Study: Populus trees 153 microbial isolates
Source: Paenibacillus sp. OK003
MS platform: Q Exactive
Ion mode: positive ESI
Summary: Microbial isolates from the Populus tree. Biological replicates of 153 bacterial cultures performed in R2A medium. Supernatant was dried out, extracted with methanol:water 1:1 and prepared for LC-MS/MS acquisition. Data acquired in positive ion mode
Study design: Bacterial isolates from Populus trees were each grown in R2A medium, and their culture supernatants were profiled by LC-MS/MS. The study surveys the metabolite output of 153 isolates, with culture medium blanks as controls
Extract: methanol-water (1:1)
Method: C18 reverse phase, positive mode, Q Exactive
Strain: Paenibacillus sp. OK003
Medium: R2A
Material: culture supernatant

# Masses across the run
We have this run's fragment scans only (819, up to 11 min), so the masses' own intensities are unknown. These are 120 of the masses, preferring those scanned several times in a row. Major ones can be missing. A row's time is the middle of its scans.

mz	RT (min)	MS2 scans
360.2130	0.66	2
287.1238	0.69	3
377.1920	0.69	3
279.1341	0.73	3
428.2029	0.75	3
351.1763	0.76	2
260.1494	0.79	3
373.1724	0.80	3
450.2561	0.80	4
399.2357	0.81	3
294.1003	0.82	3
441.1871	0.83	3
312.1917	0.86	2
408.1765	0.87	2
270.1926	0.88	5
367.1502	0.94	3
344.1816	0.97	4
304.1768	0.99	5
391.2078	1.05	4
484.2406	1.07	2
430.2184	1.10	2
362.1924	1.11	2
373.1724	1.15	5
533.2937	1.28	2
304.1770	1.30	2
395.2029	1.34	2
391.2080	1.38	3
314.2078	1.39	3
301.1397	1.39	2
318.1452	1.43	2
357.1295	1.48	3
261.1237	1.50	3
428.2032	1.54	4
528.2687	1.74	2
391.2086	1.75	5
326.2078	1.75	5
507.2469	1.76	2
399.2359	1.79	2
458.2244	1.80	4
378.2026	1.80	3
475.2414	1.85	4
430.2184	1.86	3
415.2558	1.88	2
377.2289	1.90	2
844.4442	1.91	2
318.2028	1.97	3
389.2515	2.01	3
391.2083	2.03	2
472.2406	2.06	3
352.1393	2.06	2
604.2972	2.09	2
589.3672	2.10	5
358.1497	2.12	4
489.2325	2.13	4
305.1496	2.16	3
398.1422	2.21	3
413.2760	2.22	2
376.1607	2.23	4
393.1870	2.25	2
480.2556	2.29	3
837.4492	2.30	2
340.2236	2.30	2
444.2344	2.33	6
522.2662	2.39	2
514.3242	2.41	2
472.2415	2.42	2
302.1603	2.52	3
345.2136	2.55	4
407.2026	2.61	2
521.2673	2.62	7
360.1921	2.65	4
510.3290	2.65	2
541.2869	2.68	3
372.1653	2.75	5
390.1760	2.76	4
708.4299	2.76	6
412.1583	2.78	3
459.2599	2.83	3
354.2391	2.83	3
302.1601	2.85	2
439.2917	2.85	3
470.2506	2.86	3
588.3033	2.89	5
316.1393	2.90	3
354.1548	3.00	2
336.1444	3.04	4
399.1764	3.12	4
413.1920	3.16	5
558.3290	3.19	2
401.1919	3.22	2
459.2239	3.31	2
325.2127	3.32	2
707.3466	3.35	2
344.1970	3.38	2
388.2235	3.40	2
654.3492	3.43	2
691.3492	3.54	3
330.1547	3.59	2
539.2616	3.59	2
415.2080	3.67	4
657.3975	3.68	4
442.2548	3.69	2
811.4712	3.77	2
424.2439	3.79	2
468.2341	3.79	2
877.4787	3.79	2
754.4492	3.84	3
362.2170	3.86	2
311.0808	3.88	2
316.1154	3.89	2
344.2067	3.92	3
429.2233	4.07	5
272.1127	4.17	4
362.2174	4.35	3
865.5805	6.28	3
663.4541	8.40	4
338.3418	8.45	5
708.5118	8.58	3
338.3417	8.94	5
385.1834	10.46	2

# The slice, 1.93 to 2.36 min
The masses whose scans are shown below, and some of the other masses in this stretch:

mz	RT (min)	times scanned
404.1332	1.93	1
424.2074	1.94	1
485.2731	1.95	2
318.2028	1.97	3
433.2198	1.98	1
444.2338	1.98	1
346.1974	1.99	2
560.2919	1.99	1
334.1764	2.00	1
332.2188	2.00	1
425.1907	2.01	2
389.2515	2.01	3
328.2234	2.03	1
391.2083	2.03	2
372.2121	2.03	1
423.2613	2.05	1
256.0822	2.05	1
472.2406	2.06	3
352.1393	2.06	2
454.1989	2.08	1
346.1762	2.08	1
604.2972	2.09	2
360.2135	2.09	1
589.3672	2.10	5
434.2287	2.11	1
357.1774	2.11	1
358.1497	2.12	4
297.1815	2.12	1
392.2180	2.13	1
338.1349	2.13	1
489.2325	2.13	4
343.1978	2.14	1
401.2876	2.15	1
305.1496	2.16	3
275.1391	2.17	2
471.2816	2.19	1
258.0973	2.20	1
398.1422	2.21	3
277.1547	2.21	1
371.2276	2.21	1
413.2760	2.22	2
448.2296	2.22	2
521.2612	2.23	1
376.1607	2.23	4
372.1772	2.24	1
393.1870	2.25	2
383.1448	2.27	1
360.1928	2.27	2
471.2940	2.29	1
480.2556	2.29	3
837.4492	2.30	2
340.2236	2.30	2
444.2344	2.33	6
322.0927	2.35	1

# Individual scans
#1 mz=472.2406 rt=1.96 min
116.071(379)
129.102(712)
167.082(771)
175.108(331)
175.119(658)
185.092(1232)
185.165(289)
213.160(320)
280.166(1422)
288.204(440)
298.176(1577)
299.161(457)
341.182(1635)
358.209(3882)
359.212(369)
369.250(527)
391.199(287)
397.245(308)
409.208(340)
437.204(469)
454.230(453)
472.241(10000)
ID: Likely formula C20H33N5O8 ([M+H]+, ion C20H34N5O8+).
Peak assignments:
  472.241 precursor
  454.230 C20H32N5O7+ (H2O lost)
  437.204 C20H29N4O7+ (H2O + NH3 lost)
  409.208 C19H29N4O6+ (CH5NO2 lost)
  397.245 C19H33N4O5+ (CHNO3 lost)
  391.199 C19H27N4O5+
  369.250 C18H33N4O4+
  358.209 C15H28N5O5+
  341.182 C15H25N4O5+
  299.161 C14H23N2O5+
  298.176 C14H24N3O4+
  280.166 C14H22N3O3+
  213.160 C11H21N2O2+
  185.165 C10H21N2O+
  185.092 C8H13N2O3+
  175.119 C6H15N4O2+
  175.108 C7H15N2O3+
  167.082 C8H11N2O2+
  116.071 C5H10NO2+

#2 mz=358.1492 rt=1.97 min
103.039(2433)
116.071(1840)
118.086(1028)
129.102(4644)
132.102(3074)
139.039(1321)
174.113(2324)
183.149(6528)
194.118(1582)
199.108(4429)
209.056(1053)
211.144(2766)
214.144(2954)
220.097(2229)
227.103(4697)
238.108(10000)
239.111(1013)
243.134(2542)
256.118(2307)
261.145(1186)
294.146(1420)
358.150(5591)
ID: Ion formula C16H24NO8+; adduct and structure open. A better scan would help confirm this.
Peak assignments:
  358.150 precursor
  256.118 C12H18NO5+
  238.108 C12H16NO4+
  220.097 C12H14NO3+
  214.144 C11H20NO3+
  194.118 C11H16NO2+
  174.113 C8H16NO3+
  139.039 C7H7O3+
  132.102 C6H14NO2+
  118.086 C5H12NO2+
  116.071 C5H10NO2+
  103.039 C4H7O3+

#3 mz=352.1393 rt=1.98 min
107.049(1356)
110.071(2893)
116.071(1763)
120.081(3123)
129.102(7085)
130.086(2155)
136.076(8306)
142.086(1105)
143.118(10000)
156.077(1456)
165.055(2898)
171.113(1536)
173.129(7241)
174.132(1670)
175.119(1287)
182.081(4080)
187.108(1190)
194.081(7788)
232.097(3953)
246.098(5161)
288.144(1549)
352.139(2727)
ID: Likely formula C17H21NO7 ([M+H]+, ion C17H22NO7+).
Peak assignments:
  352.139 precursor
  246.098 C10H16NO6+
  232.097 C13H14NO3+
  194.081 C10H12NO3+
  182.081 C9H12NO3+
  165.055 C9H9O3+
  142.086 C7H12NO2+
  136.076 C8H10NO+
  130.086 C6H12NO2+
  116.071 C5H10NO2+
  107.049 C7H7O+

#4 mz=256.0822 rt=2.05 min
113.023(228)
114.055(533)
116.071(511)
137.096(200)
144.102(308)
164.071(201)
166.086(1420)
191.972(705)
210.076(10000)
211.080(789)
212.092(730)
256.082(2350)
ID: Likely formula C11H13NO6 ([M+H]+, ion C11H14NO6+).
Peak assignments:
  256.082 precursor
  212.092 C10H14NO4+ (CO2 lost)
  210.076 C10H12NO4+ (CH2O2 lost)
  166.086 C9H12NO2+ (C2H2O4 lost)
  116.071 C5H10NO2+
  114.055 C5H8NO2+

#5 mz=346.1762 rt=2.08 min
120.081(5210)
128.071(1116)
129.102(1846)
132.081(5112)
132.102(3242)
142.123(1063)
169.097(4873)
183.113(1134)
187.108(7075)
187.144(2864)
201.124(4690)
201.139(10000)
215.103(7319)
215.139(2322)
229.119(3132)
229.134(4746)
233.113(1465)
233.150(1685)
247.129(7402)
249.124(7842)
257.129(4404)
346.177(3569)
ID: Best ion formula, uncertain: C18H24N3O4+. This ion alone may not settle the call.
Peak assignments:
  346.177 precursor
  257.129 C15H17N2O2+ (C3H7NO2 lost)
  249.124 C13H17N2O3+ (C5H7NO lost)
  229.134 C14H17N2O+
  229.119 C10H17N2O4+
  215.139 C10H19N2O3+
  215.103 C9H15N2O4+
  201.139 C13H17N2+
  201.124 C9H17N2O3+
  187.144 C9H19N2O2+
  187.108 C8H15N2O3+
  183.113 C9H15N2O2+
  169.097 C8H13N2O2+
  142.123 C8H16NO+
  132.102 C6H14NO2+
  132.081 C9H10N+
  128.071 C6H10NO2+

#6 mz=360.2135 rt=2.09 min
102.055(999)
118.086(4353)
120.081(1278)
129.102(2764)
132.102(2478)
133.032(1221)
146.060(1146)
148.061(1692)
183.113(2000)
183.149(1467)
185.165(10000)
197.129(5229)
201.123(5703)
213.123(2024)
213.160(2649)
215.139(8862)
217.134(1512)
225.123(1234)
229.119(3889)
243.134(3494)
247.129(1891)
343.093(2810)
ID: Likely formula C16H29N3O6 ([M+H]+, ion C16H30N3O6+).
Peak assignments:
  247.129 C10H19N2O5+
  243.134 C11H19N2O4+
  229.119 C10H17N2O4+
  225.123 C11H17N2O3+
  217.134 C13H17N2O+
  215.139 C10H19N2O3+
  213.160 C11H21N2O2+
  213.123 C10H17N2O3+
  201.123 C9H17N2O3+
  197.129 C10H17N2O2+
  185.165 C10H21N2O+
  183.149 C10H19N2O+
  183.113 C9H15N2O2+
  148.061 C5H10NO4+
  146.060 C9H8NO+
  132.102 C6H14NO2+
  118.086 C5H12NO2+
  102.055 C4H8NO2+

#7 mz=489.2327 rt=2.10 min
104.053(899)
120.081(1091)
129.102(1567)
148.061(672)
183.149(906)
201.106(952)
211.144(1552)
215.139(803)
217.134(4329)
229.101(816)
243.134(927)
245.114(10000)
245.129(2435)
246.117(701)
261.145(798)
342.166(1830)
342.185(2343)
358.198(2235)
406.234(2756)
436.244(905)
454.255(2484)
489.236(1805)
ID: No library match. No formula scored well. By mass alone: 148.061 C5H10NO4+.

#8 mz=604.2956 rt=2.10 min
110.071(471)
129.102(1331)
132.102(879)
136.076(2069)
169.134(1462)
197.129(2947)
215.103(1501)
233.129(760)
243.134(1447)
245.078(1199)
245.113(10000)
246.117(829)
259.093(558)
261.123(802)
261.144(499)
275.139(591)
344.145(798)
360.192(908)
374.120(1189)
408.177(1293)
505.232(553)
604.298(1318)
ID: Likely formula C29H41N5O9 ([M+H]+, ion C29H42N5O9+).
Peak assignments:
  604.298 precursor
  408.177 C19H26N3O7+
  374.120 C14H20N3O9+
  360.192 C19H26N3O4+
  344.145 C14H22N3O7+
  275.139 C15H19N2O3+
  261.144 C11H21N2O5+
  261.123 C14H17N2O3+
  259.093 C10H15N2O6+
  245.113 C10H17N2O5+
  245.078 C9H13N2O6+
  243.134 C11H19N2O4+
  233.129 C13H17N2O2+
  215.103 C9H15N2O4+
  197.129 C10H17N2O2+
  169.134 C9H17N2O+
  136.076 C8H10NO+
  132.102 C6H14NO2+
  110.071 C5H8N3+

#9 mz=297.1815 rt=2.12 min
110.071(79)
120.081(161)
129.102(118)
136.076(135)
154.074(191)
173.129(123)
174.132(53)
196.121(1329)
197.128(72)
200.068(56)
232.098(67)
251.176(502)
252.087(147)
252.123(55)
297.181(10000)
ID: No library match. Candidate ion formulas, none certain: C15H25N2O4+, score 0.89. If right, neutral C15H24N2O4, [M+H]+. Under C15H25N2O4+: assigned product ions: 252.123 C13H18NO4+, 251.176 C14H23N2O2+, 197.128 C10H17N2O2+, 173.129 C8H17N2O2+, 136.076 C8H10NO+. Mass differences fit CH2O2 to 251.176.

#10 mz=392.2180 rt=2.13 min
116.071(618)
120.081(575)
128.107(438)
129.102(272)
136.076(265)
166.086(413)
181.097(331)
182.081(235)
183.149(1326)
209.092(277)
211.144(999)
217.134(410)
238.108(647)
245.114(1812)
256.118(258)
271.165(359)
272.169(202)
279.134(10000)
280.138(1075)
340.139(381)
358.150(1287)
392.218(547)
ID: Ion formula C20H30N3O5+; adduct and structure open. Possibly formed in the source.
Peak assignments:
  392.218 precursor
  279.134 C14H19N2O4+
  245.114 C10H17N2O5+
  238.108 C12H16NO4+
  217.134 C13H17N2O+
  211.144 C11H19N2O2+
  183.149 C10H19N2O+
  166.086 C9H12NO2+
  128.107 C7H14NO+
  116.071 C5H10NO2+

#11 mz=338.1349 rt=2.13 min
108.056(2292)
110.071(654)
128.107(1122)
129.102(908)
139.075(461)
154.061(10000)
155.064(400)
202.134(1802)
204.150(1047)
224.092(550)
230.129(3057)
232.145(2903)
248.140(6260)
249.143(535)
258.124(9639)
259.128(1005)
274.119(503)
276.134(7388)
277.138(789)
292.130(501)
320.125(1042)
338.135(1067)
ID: Best ion formula, uncertain: C15H20N3O6+.
Peak assignments:
  338.135 precursor
  320.125 C15H18N3O5+ (H2O lost)
  292.130 C14H18N3O4+ (CH2O2 lost)
  276.134 C14H18N3O3+ (CH2O3 lost)
  274.119 C14H16N3O3+ (CH2O2 + H2O lost)
  258.124 C14H16N3O2+ (CH4O4 lost)
  248.140 C13H18N3O2+ (C2H2O4 lost)
  232.145 C13H18N3O+
  230.129 C13H16N3O+
  224.092 C11H14NO4+
  204.150 C12H18N3+
  202.134 C12H16N3+
  154.061 C6H8N3O2+
  139.075 C8H11O2+
  128.107 C7H14NO+
  110.071 C5H8N3+
  108.056 C5H6N3+

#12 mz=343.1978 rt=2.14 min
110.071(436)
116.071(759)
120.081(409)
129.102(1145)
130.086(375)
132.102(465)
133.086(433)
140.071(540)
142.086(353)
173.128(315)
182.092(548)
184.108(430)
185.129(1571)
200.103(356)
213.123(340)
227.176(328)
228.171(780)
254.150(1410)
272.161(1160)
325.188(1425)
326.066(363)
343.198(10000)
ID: Best ion formula, uncertain: C15H27N4O5+.
Peak assignments:
  343.198 precursor
  325.188 C15H25N4O4+ (H2O lost)
  272.161 C12H22N3O4+ (C3H5NO lost)
  254.150 C12H20N3O3+ (C3H7NO2 lost)
  228.171 C11H22N3O2+
  227.176 C12H23N2O2+
  213.123 C10H17N2O3+
  200.103 C8H14N3O3+
  185.129 C9H17N2O2+
  184.108 C8H14N3O2+
  182.092 C8H12N3O2+
  173.128 C8H17N2O2+
  142.086 C7H12NO2+
  140.071 C7H10NO2+
  133.086 C6H13O3+
  132.102 C6H14NO2+
  130.086 C6H12NO2+
  116.071 C5H10NO2+
  110.071 C5H8N3+

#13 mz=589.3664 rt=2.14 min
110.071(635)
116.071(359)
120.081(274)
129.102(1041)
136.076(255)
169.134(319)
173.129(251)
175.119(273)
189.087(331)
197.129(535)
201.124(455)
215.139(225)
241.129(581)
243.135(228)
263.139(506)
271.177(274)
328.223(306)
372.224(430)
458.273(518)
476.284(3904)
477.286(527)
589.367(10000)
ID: Likely formula C25H48N8O8 ([M+H]+, ion C25H49N8O8+).
Peak assignments:
  589.367 precursor
  476.284 C19H38N7O7+
  458.273 C19H36N7O6+
  372.224 C16H30N5O5+
  328.223 C16H30N3O4+
  271.177 C12H23N4O3+
  263.139 C14H19N2O3+
  241.129 C10H17N4O3+
  215.139 C10H19N2O3+
  201.124 C9H17N2O3+
  197.129 C10H17N2O2+
  189.087 C7H13N2O4+
  175.119 C6H15N4O2+
  173.129 C8H17N2O2+
  169.134 C9H17N2O+
  136.076 C8H10NO+
  116.071 C5H10NO2+
  110.071 C5H8N3+

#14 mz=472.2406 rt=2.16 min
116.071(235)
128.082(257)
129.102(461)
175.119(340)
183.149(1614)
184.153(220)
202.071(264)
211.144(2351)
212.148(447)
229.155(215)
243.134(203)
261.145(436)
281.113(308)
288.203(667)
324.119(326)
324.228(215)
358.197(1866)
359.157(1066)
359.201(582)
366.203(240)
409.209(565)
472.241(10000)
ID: Likely formula C20H33N5O8 ([M+H]+, ion C20H34N5O8+).
Peak assignments:
  472.241 precursor
  409.209 C19H29N4O6+ (CH5NO2 lost)
  366.203 C18H28N3O5+
  359.157 C14H23N4O7+
  358.197 C16H28N3O6+
  324.228 C17H30N3O3+
  324.119 C14H18N3O6+
  288.203 C12H26N5O3+
  281.113 C13H17N2O5+
  261.145 C11H21N2O5+
  243.134 C11H19N2O4+
  229.155 C11H21N2O3+
  211.144 C11H19N2O2+
  202.071 C8H12NO5+
  183.149 C10H19N2O+
  175.119 C6H15N4O2+
  128.082 C5H10N3O+
  116.071 C5H10NO2+

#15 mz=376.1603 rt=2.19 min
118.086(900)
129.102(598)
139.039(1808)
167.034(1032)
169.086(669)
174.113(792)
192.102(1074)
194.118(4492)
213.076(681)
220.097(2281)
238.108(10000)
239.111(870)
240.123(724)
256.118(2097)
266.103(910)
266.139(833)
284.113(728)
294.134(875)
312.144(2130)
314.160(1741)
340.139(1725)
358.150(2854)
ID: Ion formula C16H26NO9+; adduct and structure open. Likely class: Carboxylic acids and derivatives.
Peak assignments:
  358.150 C16H24NO8+ (H2O lost)
  340.139 C16H22NO7+ (2 H2O lost)
  314.160 C15H24NO6+ (CH2O3 lost)
  312.144 C15H22NO6+ (CH2O2 + H2O lost)
  294.134 C15H20NO5+
  284.113 C13H18NO6+ (C3H8O3 lost)
  266.139 C14H20NO4+
  266.103 C13H16NO5+
  256.118 C12H18NO5+
  240.123 C12H18NO4+
  238.108 C12H16NO4+
  213.076 C10H13O5+
  194.118 C11H16NO2+
  192.102 C11H14NO2+
  174.113 C8H16NO3+
  169.086 C9H13O3+
  167.034 C8H7O4+
  139.039 C7H7O3+
  118.086 C5H12NO2+

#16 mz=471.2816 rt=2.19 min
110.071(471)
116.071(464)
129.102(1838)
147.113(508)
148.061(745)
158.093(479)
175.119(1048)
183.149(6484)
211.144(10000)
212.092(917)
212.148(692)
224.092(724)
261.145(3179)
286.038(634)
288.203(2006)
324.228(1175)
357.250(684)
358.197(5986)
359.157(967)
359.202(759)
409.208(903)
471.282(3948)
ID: Likely formula C22H38N4O7 ([M+H]+, ion C22H39N4O7+).
Peak assignments:
  471.282 precursor
  409.208 C19H29N4O6+
  359.157 C14H23N4O7+
  358.197 C16H28N3O6+
  357.250 C17H33N4O4+
  324.228 C17H30N3O3+
  261.145 C11H21N2O5+
  224.092 C11H14NO4+
  212.092 C10H14NO4+
  211.144 C11H19N2O2+
  183.149 C10H19N2O+
  175.119 C6H15N4O2+
  158.093 C6H12N3O2+
  148.061 C5H10NO4+
  147.113 C6H15N2O2+
  116.071 C5H10NO2+
  110.071 C5H8N3+

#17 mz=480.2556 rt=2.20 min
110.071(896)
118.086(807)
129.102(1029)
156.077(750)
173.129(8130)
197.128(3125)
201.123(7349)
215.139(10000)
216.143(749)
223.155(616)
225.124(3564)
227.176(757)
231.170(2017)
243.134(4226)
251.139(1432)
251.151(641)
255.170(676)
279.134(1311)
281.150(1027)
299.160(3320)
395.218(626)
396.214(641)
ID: Likely formula C20H37N3O10 ([M+H]+, ion C20H38N3O10+).
Peak assignments:
  396.214 C19H30N3O6+
  299.160 C14H23N2O5+
  255.170 C13H23N2O3+
  251.139 C13H19N2O3+
  243.134 C11H19N2O4+
  231.170 C11H23N2O3+
  227.176 C12H23N2O2+
  225.124 C11H17N2O3+
  215.139 C10H19N2O3+
  201.123 C9H17N2O3+
  197.128 C10H17N2O2+
  173.129 C8H17N2O2+
  156.077 C6H10N3O2+
  118.086 C5H12NO2+
  110.071 C5H8N3+

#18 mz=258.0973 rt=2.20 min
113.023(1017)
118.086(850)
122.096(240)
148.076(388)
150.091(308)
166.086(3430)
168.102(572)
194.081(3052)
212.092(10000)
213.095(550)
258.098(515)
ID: Ion formula C11H16NO6+; adduct and structure open. Likely class: Carboxylic acids and derivatives.
Peak assignments:
  258.098 precursor
  212.092 C10H14NO4+ (CH2O2 lost)
  194.081 C10H12NO3+ (CH2O2 + H2O lost)
  168.102 C9H14NO2+ (C2H2O4 lost)
  166.086 C9H12NO2+ (C2H4O4 lost)
  118.086 C5H12NO2+
  113.023 C5H5O3+

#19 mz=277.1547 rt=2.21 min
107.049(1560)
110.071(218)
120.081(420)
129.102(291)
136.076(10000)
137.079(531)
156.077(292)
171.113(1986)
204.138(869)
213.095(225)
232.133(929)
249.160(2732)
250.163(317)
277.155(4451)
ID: Ion formula C15H21N2O3+; adduct and structure open. Likely class: Carboxylic acids and derivatives.
Peak assignments:
  277.155 precursor
  249.160 C14H21N2O2+ (CO lost)
  232.133 C14H18NO2+ (CH3NO lost)
  204.138 C13H18NO+ (C2H3NO2 lost)
  171.113 C8H15N2O2+
  136.076 C8H10NO+
  107.049 C7H7O+

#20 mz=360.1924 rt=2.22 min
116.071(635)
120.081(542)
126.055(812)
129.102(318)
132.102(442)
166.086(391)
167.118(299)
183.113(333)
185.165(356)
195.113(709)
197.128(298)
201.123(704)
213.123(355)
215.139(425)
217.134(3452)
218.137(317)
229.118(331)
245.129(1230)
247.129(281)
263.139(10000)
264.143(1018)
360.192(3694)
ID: Ion formula C19H26N3O4+; adduct and structure open. Possibly formed in the source.
Peak assignments:
  360.192 precursor
  263.139 C14H19N2O3+ (C5H7NO lost)
  245.129 C14H17N2O2+
  217.134 C13H17N2O+
  215.139 C10H19N2O3+
  201.123 C9H17N2O3+
  195.113 C10H15N2O2+
  132.102 C6H14NO2+
  126.055 C6H8NO2+
  116.071 C5H10NO2+

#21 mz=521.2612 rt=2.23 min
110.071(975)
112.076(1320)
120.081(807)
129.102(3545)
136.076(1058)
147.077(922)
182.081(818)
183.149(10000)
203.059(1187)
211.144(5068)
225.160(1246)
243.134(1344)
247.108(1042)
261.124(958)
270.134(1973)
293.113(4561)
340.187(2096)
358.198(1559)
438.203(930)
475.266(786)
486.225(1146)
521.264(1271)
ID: Likely formula C25H36N4O8 ([M+H]+, ion C25H37N4O8+).
Peak assignments:
  521.264 precursor
  486.225 C25H32N3O7+ (H2O + NH3 lost)
  438.203 C24H28N3O5+
  358.198 C16H28N3O6+
  340.187 C16H26N3O5+
  293.113 C14H17N2O5+
  270.134 C13H20NO5+
  261.124 C14H17N2O3+
  247.108 C13H15N2O3+
  243.134 C11H19N2O4+
  225.160 C12H21N2O2+
  211.144 C11H19N2O2+
  183.149 C10H19N2O+
  182.081 C9H12NO3+
  147.077 C5H11N2O3+
  136.076 C8H10NO+
  112.076 C6H10NO+
  110.071 C5H8N3+

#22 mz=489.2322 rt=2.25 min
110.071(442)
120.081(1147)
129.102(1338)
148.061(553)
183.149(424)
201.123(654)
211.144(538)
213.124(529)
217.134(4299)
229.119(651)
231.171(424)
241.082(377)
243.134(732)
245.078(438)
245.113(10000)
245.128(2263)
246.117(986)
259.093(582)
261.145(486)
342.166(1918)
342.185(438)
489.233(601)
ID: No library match. No formula scored well. By mass alone: 148.061 C5H10NO4+.

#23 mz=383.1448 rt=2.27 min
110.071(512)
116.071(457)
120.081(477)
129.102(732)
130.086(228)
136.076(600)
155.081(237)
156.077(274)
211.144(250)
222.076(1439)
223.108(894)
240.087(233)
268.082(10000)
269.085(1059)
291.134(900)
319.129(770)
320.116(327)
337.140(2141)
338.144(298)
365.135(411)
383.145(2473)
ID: Best ion formula, uncertain: C17H23N2O8+. This ion alone may not settle the call.
Peak assignments:
  383.145 precursor
  365.135 C17H21N2O7+ (H2O lost)
  337.140 C16H21N2O6+ (CH2O2 lost)
  319.129 C16H19N2O5+ (CH2O2 + H2O lost)
  291.134 C15H19N2O4+ (C2H4O4 lost)
  268.082 C12H14NO6+
  223.108 C11H15N2O3+
  222.076 C11H12NO4+
  136.076 C8H10NO+
  116.071 C5H10NO2+

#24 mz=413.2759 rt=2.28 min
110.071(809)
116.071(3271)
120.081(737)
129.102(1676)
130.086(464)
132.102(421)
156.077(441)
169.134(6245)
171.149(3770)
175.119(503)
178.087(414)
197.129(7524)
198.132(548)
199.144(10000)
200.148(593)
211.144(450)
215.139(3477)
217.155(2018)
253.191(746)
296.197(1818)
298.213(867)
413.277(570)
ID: Likely formula C20H36N4O5 ([M+H]+, ion C20H37N4O5+).
Possible structures for C20H36N4O5 [M+H]+ (probability):
  CC(C)C(N)C(=O)NC(C(=O)NC(C(=O)N1CCCC1C(=O)O)C(C)C)C(C)C (in silico): 0.10
  other: 0.90
Peak assignments:
  413.277 precursor
  298.213 C15H28N3O3+
  296.197 C15H26N3O3+
  253.191 C14H25N2O2+
  217.155 C10H21N2O3+
  215.139 C10H19N2O3+
  211.144 C11H19N2O2+
  199.144 C10H19N2O2+
  197.129 C10H17N2O2+
  178.087 C10H12NO2+
  175.119 C6H15N4O2+
  171.149 C9H19N2O+
  169.134 C9H17N2O+
  156.077 C6H10N3O2+
  132.102 C6H14NO2+
  130.086 C6H12NO2+
  116.071 C5H10NO2+
  110.071 C5H8N3+

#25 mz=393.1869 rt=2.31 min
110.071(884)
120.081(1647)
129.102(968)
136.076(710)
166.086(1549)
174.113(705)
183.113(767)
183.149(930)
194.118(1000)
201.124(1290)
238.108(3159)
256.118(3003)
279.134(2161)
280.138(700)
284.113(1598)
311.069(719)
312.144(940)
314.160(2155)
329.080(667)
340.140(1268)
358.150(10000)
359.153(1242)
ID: Best ion formula, uncertain: C16H29N2O9+. This ion alone may not settle the call.
Peak assignments:
  358.150 C16H24NO8+ (H2O + NH3 lost)
  340.140 C16H22NO7+ (2 H2O + NH3 lost)
  314.160 C15H24NO6+ (CH5NO3 lost)
  312.144 C15H22NO6+
  284.113 C13H18NO6+
  279.134 C14H19N2O4+
  256.118 C12H18NO5+
  201.124 C9H17N2O3+
  194.118 C11H16NO2+
  183.149 C10H19N2O+
  183.113 C9H15N2O2+
  174.113 C8H16NO3+
  166.086 C9H12NO2+
  136.076 C8H10NO+

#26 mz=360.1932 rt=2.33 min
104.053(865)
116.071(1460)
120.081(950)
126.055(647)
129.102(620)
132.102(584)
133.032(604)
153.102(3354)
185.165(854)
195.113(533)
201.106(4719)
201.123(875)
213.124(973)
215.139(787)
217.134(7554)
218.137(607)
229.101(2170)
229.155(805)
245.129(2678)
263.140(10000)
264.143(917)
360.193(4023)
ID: Best ion formula, uncertain: C19H26N3O4+. A better scan would help confirm this.
Possible structures for C19H25N3O4 [M+H]+ (probability):
  Pro-Phe-Pro, O=C(NC(Cc1ccccc1)C(=O)N1CCCC1C(=O)O)C1CCCN1: 0.28
  other: 0.72
Peak assignments:
  360.193 precursor
  263.140 C14H19N2O3+ (C5H7NO lost)
  245.129 C14H17N2O2+
  229.155 C11H21N2O3+
  229.101 C18H13+
  217.134 C13H17N2O+
  215.139 C10H19N2O3+
  213.124 C10H17N2O3+
  201.123 C9H17N2O3+
  195.113 C10H15N2O2+
  185.165 C10H21N2O+
  153.102 C8H13N2O+
  132.102 C6H14NO2+
  126.055 C6H8NO2+
  116.071 C5H10NO2+

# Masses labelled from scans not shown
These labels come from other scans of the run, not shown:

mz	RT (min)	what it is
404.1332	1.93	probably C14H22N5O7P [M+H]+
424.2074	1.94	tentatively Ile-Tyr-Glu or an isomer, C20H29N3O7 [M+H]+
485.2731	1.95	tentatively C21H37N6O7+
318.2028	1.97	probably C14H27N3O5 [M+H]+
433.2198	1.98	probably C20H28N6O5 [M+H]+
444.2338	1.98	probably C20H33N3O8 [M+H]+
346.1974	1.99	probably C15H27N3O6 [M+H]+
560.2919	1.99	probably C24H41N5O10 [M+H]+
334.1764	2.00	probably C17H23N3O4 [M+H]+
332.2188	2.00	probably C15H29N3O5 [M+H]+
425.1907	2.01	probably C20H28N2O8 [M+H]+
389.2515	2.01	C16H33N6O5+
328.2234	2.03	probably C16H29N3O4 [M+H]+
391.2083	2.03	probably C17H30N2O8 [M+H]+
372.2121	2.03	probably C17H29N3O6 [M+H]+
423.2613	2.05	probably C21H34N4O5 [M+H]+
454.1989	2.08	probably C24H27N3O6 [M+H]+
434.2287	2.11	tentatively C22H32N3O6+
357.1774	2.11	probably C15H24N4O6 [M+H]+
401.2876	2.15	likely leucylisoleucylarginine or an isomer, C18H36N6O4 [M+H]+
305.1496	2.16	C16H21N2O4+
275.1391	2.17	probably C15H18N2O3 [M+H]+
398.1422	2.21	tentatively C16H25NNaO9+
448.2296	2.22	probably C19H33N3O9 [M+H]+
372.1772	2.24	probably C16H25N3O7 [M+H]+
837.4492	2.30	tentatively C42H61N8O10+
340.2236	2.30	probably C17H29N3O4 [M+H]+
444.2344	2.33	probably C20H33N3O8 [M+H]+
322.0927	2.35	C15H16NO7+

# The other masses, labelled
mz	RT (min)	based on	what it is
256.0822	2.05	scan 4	probably C11H13NO6 [M+H]+
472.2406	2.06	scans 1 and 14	probably C20H33N5O8 [M+H]+
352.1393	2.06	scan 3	probably C17H21NO7 [M+H]+
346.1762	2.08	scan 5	tentatively C18H24N3O4+
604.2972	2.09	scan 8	probably C29H41N5O9 [M+H]+
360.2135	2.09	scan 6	probably C16H29N3O6 [M+H]+
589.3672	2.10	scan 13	probably C25H48N8O8 [M+H]+
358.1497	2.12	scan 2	probably C16H24NO8+
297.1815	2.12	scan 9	not assigned
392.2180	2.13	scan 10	C20H30N3O5+
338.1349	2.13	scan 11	tentatively C15H20N3O6+
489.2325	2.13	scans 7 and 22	not assigned
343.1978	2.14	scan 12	tentatively C15H27N4O5+
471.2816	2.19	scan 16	probably C22H38N4O7 [M+H]+
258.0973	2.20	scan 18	C11H16NO6+
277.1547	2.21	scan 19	C15H21N2O3+
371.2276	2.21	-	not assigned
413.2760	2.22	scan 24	probably C20H36N4O5 [M+H]+
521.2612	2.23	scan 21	probably C25H36N4O8 [M+H]+
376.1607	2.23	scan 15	C16H26NO9+
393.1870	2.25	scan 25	tentatively C16H29N2O9+
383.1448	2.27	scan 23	tentatively C17H23N2O8+
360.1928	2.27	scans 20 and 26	C19H26N3O4+
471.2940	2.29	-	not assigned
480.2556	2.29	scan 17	probably C20H37N3O10 [M+H]+